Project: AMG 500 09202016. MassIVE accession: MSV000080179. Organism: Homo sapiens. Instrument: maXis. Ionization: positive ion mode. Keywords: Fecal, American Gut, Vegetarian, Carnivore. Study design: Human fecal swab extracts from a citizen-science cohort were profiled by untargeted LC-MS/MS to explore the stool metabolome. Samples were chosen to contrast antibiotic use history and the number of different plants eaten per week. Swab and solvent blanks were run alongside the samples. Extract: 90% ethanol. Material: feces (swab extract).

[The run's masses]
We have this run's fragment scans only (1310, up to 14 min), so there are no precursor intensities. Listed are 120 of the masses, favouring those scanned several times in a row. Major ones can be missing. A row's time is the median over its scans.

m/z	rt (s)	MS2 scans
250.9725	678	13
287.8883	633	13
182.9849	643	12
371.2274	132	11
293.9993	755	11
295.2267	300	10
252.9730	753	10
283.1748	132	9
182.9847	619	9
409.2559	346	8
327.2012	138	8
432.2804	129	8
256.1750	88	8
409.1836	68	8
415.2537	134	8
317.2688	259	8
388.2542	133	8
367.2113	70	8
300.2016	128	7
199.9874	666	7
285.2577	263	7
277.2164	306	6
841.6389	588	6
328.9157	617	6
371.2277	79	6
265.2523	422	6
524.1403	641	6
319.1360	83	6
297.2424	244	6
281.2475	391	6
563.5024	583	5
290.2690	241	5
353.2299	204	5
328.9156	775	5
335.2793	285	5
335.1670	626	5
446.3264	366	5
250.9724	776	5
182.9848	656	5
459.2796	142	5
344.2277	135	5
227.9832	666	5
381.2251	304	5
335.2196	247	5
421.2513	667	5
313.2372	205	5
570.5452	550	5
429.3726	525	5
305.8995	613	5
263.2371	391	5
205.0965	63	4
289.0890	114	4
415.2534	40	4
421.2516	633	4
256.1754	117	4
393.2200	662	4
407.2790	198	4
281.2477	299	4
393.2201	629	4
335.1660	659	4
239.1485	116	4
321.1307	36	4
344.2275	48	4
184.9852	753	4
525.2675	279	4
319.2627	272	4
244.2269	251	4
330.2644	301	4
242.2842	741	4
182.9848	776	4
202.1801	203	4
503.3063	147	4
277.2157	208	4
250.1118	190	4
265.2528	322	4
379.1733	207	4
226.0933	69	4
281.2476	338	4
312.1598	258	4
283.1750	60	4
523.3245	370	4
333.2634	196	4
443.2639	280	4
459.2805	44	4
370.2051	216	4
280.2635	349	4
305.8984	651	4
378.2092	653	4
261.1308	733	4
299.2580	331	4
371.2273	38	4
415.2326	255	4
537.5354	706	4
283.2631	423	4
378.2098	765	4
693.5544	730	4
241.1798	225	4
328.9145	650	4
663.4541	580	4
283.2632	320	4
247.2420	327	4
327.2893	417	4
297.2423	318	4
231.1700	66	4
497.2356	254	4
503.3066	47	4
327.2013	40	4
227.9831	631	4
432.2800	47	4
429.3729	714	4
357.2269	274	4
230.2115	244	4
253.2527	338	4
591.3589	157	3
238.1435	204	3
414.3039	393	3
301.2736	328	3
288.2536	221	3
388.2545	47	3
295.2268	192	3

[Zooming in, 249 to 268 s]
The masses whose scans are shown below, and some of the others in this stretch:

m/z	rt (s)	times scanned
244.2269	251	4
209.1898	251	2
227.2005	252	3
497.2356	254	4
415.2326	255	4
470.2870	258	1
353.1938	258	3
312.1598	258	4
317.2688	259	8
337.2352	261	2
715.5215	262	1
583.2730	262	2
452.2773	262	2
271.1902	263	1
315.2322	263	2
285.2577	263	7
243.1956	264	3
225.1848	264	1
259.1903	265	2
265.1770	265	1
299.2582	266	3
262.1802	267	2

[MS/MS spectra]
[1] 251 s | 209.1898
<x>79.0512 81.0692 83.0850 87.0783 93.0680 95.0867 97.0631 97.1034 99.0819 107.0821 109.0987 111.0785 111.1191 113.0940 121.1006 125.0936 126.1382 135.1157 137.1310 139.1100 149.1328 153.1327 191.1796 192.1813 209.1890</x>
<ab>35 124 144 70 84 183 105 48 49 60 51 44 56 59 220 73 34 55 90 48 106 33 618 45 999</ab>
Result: Ion formula C14H25O+; adduct and structure open. A better scan would help confirm this.
Fragment ions:
  81.0692 C6H9+ (loss of C8H16O)
  83.0850 C6H11+ (loss of C8H14O)
  121.1006 C9H13+ (loss of C5H12O)
  135.1157 C10H15+ (loss of C4H10O)
  137.1310 C10H17+ (loss of C4H8O)
  149.1328 C11H17+ (loss of C3H8O)
  191.1796 C14H23+ (loss of H2O)
  209.1890 precursor

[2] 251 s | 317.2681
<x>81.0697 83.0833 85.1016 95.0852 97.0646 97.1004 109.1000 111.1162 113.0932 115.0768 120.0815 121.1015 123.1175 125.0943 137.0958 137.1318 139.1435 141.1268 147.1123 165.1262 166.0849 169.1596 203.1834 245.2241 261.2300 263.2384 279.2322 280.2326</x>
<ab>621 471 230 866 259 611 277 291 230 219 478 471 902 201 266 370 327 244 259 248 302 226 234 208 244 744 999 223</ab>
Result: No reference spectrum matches. No formula scored well. Small ions: 141.1268 C9H17O+, 111.1162 C8H15+, 97.1004 C7H13+, 97.0646 C6H9O+, 95.0852 C7H11+, 81.0697 C6H9+.

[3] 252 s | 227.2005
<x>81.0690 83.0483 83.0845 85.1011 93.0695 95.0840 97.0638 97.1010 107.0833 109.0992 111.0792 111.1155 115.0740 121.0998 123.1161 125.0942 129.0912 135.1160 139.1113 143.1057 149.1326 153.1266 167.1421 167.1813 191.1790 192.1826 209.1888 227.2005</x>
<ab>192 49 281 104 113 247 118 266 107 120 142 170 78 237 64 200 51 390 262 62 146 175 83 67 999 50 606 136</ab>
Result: Tentatively delta-Tetradecalactone, CCCCCCCCCC1CCCC(=O)O1 or a related isomer (C14H26O2, [M+H]+).
Candidates for C14H26O2 [M+H]+, with the chance of each:
  delta-Tetradecalactone, CCCCCCCCCC1CCCC(=O)O1 36%
  gamma-Tetradecalactone, CCCCCCCCCCC1CCC(=O)O1 7%
  8-heptyloxocan-2-one, CCCCCCCC1CCCCCC(=O)O1 4%
  not listed 53%
Fragment ions:
  81.0690 C6H9+ (loss of C8H18O2)
  83.0483 C5H7O+ (loss of C9H20O)
  83.0845 C6H11+ (loss of C8H16O2)
  85.1011 C6H13+ (loss of C8H14O2)
  93.0695 C7H9+
  97.0638 C6H9O+ (loss of C8H18O)
  97.1010 C7H13+ (loss of C7H14O2)
  111.0792 C7H11O+ (loss of C7H16O)
  111.1155 C8H15+ (loss of C6H12O2)
  115.0740 C6H11O2+ (loss of C8H16)
  121.0998 C9H13+
  123.1161 C9H15+ (loss of C5H12O2)
  129.0912 C7H13O2+ (loss of C7H14)
  139.1113 C9H15O+ (loss of C5H12O)
  143.1057 C8H15O2+ (loss of C6H12)
  149.1326 C11H17+
  153.1266 C10H17O+ (loss of C4H10O)
  167.1421 C11H19O+ (loss of C3H8O)
  191.1790 C14H23+ (loss of 2 H2O)
  209.1888 C14H25O+ (loss of H2O)
  227.2005 precursor

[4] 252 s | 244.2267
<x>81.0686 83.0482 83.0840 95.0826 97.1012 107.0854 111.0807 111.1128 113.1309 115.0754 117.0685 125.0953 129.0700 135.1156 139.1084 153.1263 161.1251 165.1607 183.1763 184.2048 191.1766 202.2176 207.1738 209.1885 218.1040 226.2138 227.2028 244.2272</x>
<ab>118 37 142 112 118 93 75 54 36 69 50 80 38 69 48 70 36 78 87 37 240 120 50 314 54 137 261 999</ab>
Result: Elutes with scan 3, and together they fit one molecule, C14H26O2, as [M+H]+ there and [M+NH4]+ here. That would make the ion C14H30NO2+.

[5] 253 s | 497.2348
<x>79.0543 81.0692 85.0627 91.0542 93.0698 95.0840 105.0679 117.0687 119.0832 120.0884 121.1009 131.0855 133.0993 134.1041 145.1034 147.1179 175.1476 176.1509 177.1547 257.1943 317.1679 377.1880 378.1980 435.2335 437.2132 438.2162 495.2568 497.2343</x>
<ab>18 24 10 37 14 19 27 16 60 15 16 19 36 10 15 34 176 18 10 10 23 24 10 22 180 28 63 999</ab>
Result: Ion formula probably C23H38NaO10+.
Fragment ions:
  79.0543 C6H7+
  81.0692 C6H9+
  91.0542 C7H7+
  93.0698 C7H9+
  117.0687 C9H9+
  121.1009 C9H13+
  131.0855 C10H11+
  175.1476 C13H19+
  435.2335 C22H36NaO7+ (loss of CH2O3)
  437.2132 C21H34NaO8+ (loss of C2H4O2)
  497.2343 precursor

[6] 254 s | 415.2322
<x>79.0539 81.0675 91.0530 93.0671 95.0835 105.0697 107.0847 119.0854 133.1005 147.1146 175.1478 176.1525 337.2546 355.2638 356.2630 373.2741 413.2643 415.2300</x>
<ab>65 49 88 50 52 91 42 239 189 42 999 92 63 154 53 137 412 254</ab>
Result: Likely formula C21H34O8 ([M+H]+, ion C21H35O8+). A better scan would help confirm this.
Fragment ions:
  79.0539 C6H7+
  91.0530 C7H7+
  105.0697 C8H9+
  107.0847 C8H11+
  119.0854 C9H11+
  133.1005 C10H13+
  175.1478 C13H19+
  415.2300 precursor

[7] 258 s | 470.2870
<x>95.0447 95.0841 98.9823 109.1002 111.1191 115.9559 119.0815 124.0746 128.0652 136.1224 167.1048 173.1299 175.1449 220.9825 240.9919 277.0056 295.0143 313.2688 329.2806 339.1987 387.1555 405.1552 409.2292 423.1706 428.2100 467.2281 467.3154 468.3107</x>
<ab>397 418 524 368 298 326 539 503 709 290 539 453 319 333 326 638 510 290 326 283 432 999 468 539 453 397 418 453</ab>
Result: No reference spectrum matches. No formula scored well. Small ions: 119.0815 C4H11N2O2+, 109.1002 C8H13+.

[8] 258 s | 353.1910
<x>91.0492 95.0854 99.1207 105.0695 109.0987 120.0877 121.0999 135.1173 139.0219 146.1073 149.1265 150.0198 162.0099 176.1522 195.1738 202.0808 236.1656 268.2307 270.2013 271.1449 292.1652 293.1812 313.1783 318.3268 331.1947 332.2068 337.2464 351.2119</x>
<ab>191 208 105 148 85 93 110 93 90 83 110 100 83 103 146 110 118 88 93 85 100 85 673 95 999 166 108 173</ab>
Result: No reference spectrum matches. No formula scored well. Small ions: 105.0695 C8H9+, 95.0854 C7H11+.

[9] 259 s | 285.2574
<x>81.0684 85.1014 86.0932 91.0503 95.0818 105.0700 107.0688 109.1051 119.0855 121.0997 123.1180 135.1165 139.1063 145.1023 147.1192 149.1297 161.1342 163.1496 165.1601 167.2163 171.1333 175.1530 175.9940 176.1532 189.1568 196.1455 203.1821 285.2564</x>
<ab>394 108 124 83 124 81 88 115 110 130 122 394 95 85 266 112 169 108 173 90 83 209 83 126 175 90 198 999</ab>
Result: Ion formula probably C21H33+.

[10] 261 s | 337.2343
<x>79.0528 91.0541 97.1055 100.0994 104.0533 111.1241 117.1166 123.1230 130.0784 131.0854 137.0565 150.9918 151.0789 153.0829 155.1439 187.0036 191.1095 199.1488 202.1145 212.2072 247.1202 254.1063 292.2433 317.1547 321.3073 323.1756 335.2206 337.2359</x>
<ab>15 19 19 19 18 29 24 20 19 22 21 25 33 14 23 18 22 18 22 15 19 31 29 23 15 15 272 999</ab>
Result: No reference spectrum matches. No formula scored well. Small ions: 131.0854 C10H11+, 91.0541 C7H7+.

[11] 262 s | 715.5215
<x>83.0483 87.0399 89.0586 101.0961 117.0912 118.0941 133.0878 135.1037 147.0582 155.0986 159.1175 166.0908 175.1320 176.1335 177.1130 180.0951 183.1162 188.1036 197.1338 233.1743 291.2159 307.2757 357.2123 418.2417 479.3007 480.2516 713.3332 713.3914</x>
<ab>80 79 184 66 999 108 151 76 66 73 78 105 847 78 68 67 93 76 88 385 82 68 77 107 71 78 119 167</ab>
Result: Tentatively PPG (12), CC(O)COC(C)COC(C)COC(C)COC(C)COC(C)COC(C)COC(C)COC(C)COC(C)COC(C)COC(C)CO or a related isomer (C36H74O13, [M+H]+).
Candidates for C36H74O13 [M+H]+, with the chance of each:
  PPG (12), CC(O)COC(C)COC(C)COC(C)COC(C)COC(C)COC(C)COC(C)COC(C)COC(C)COC(C)COC(C)CO 45%
  not listed 55%
Fragment ions:
  83.0483 C5H7O+
  89.0586 C4H9O2+
  101.0961 C6H13O+
  117.0912 C6H13O2+
  175.1320 C9H19O3+
  183.1162 C14H15+
  233.1743 C12H25O4+
  291.2159 C15H31O5+

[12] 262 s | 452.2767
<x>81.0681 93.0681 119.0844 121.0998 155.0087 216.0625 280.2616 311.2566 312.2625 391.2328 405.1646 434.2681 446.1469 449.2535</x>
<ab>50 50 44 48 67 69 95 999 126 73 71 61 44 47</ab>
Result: Level 3: LPE 16:1 | C21H42NO7P | [M+H]+.
Fragment ions:
  119.0844 C9H11+
  121.0998 C9H13+
  155.0087 C3H8O5P+
  216.0625 C5H15NO6P+
  280.2616 C18H34NO+ (loss of C3H9O6P)
  311.2566 C19H35O3+ (loss of C2H8NO4P)

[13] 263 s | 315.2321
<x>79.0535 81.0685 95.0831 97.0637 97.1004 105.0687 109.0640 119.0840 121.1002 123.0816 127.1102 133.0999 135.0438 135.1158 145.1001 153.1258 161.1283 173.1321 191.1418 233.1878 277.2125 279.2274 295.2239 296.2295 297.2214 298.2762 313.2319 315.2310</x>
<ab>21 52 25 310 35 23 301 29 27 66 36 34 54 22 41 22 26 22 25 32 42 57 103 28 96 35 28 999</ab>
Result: Ion formula C21H31O2+; adduct and structure open.
Candidates for C21H30O2 [M+H]+, with the chance of each:
  progesterone, CC(=O)C1CCC2C3CCC4=CC(=O)CCC4(C)C3CCC12C 11%
  CCC12CCC3C(CCC4=CC(=O)CCC43C)C1C=CCC2O 9%
  CCC1CC(=O)C2(C)CCC3C(CCC4=CC(=O)CCC43C)C12 6%
  CC1C=CC2C3CCC4=CC(=O)CCC4(C)C3CCC2(C)C1O 6%
  not listed 68%
Fragment ions:
  79.0535 C6H7+
  81.0685 C6H9+
  97.0637 C6H9O+
  97.1004 C7H13+
  105.0687 C8H9+
  109.0640 C7H9O+
  119.0840 C9H11+ (loss of C12H20O2)
  121.1002 C9H13+ (loss of C12H18O2)
  133.0999 C10H13+ (loss of C11H18O2)
  135.0438 C8H7O2+ (loss of C13H24)
  135.1158 C10H15+ (loss of C11H16O2)
  145.1001 C11H13+ (loss of C10H18O2)
  153.1258 C10H17O+ (loss of C11H14O)
  173.1321 C13H17+ (loss of C8H14O2)
  191.1418 C13H19O+ (loss of C8H12O)
  315.2310 precursor

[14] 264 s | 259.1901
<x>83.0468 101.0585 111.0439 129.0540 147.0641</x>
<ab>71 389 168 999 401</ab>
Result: Likely dibutyladipate, CCCCOC(=O)CCCCC(=O)OCCCC (C14H26O4, [M+H]+).
Candidates for C14H26O4 [M+H]+, with the chance of each:
  dibutyladipate, CCCCOC(=O)CCCCC(=O)OCCCC 74%
  Diisobutyl adipate, CC(C)COC(=O)CCCCC(=O)OCC(C)C 6%
  not listed 20%
Fragment ions:
  101.0585 C5H9O2+ (loss of C9H18O2)
  111.0439 C6H7O2+
  129.0540 C6H9O3+ (loss of C8H18O)
  147.0641 C6H11O4+ (loss of C8H16)

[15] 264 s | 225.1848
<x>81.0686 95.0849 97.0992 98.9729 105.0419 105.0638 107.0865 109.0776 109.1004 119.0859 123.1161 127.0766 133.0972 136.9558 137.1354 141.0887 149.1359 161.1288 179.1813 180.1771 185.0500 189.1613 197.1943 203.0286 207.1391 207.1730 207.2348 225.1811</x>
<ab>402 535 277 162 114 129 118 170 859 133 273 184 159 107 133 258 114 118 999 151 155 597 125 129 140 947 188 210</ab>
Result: Ion formula C14H25O2+; adduct and structure open. Another ion of the same compound would help confirm this.

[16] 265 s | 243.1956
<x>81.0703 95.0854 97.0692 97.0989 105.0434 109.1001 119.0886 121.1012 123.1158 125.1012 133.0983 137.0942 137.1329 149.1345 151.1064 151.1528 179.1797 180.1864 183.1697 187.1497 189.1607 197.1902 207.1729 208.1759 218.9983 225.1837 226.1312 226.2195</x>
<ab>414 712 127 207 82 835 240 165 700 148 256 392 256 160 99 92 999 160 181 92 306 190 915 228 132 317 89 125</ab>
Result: Ion formula C14H27O3+; adduct and structure open. Another ion of the same compound would help confirm this.
Fragment ions:
  81.0703 C6H9+ (loss of C8H18O3)
  95.0854 C7H11+ (loss of C7H16O3)
  109.1001 C8H13+ (loss of C6H14O3)
  121.1012 C9H13+
  123.1158 C9H15+ (loss of C5H12O3)
  179.1797 C13H23+ (loss of CH2O2 + H2O)
  207.1729 C14H23O+ (loss of 2 H2O)
  225.1837 C14H25O2+ (loss of H2O)

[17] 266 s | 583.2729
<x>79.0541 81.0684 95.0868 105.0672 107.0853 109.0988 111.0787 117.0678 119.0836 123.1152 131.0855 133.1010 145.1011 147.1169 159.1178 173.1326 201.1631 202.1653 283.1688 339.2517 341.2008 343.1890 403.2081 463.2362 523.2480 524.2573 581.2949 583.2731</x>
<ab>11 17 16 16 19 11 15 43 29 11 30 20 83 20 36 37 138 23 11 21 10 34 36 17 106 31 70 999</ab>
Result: Ion formula probably C27H44NaO12+. Another ion of the same compound would help confirm this.
Fragment ions:
  79.0541 C6H7+
  107.0853 C8H11+
  131.0855 C10H11+
  133.1010 C10H13+
  145.1011 C11H13+
  147.1169 C11H15+
  173.1326 C13H17+
  201.1631 C15H21+
  283.1688 C19H23O2+
  339.2517 C20H35O4+
  403.2081 C21H32NaO6+ (loss of C6H12O6)
  523.2480 C25H40NaO10+ (loss of C2H4O2)
  583.2731 precursor

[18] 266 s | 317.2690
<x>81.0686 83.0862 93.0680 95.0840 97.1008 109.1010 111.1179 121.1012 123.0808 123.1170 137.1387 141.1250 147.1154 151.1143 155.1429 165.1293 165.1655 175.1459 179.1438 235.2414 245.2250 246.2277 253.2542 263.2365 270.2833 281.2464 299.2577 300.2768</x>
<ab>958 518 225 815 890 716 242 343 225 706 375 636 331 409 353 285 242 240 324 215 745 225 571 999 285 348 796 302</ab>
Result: Ion formula C18H37O4+; adduct and structure open. Class: Fatty Acyls.
Fragment ions:
  81.0686 C6H9+
  97.1008 C7H13+
  109.1010 C8H13+
  121.1012 C9H13+
  123.0808 C8H11O+
  123.1170 C9H15+
  147.1154 C11H15+
  155.1429 C10H19O+ (loss of C8H18O3)
  235.2414 C17H31+
  245.2250 C18H29+
  263.2365 C18H31O+ (loss of 3 H2O)
  281.2464 C18H33O2+ (loss of 2 H2O)
  299.2577 C18H35O3+ (loss of H2O)

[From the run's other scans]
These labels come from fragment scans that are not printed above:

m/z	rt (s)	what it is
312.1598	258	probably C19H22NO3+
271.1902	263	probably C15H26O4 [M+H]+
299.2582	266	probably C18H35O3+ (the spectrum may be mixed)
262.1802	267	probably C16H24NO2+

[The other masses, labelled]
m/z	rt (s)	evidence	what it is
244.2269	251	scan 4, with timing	probably [M+NH4]+ of the molecule that gives 227.2005 (tentatively delta-Tetradecalactone or an isomer)
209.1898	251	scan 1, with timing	probably [M+H-H2O]+ of the molecule that gives 227.2005 (tentatively delta-Tetradecalactone or an isomer)
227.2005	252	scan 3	tentatively delta-Tetradecalactone or an isomer, C14H26O2 [M+H]+
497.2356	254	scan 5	tentatively C23H38NaO10+
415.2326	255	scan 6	probably C21H34O8 [M+H]+
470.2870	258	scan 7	unassigned
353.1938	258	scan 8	unassigned
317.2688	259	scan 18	C18H37O4+
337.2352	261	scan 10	unassigned
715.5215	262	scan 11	tentatively PPG (12) or an isomer, C36H74O13 [M+H]+, usually a lab contaminant
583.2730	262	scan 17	tentatively C27H44NaO12+
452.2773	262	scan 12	LPE 16:1, C21H42NO7P [M+H]+
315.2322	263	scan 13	C21H31O2+
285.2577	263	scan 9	tentatively C21H33+
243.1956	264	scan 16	probably C14H27O3+
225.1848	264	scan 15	probably C14H25O2+
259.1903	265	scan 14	likely dibutyladipate, C14H26O4 [M+H]+, usually a lab contaminant
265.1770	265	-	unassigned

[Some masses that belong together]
- At 252 s, 3 masses probably come from one molecule, tentatively delta-Tetradecalactone or an isomer (C14H26O2): 227.2005 [M+H]+, 244.2269 [M+NH4]+ and 209.1898 [M+H-H2O]+.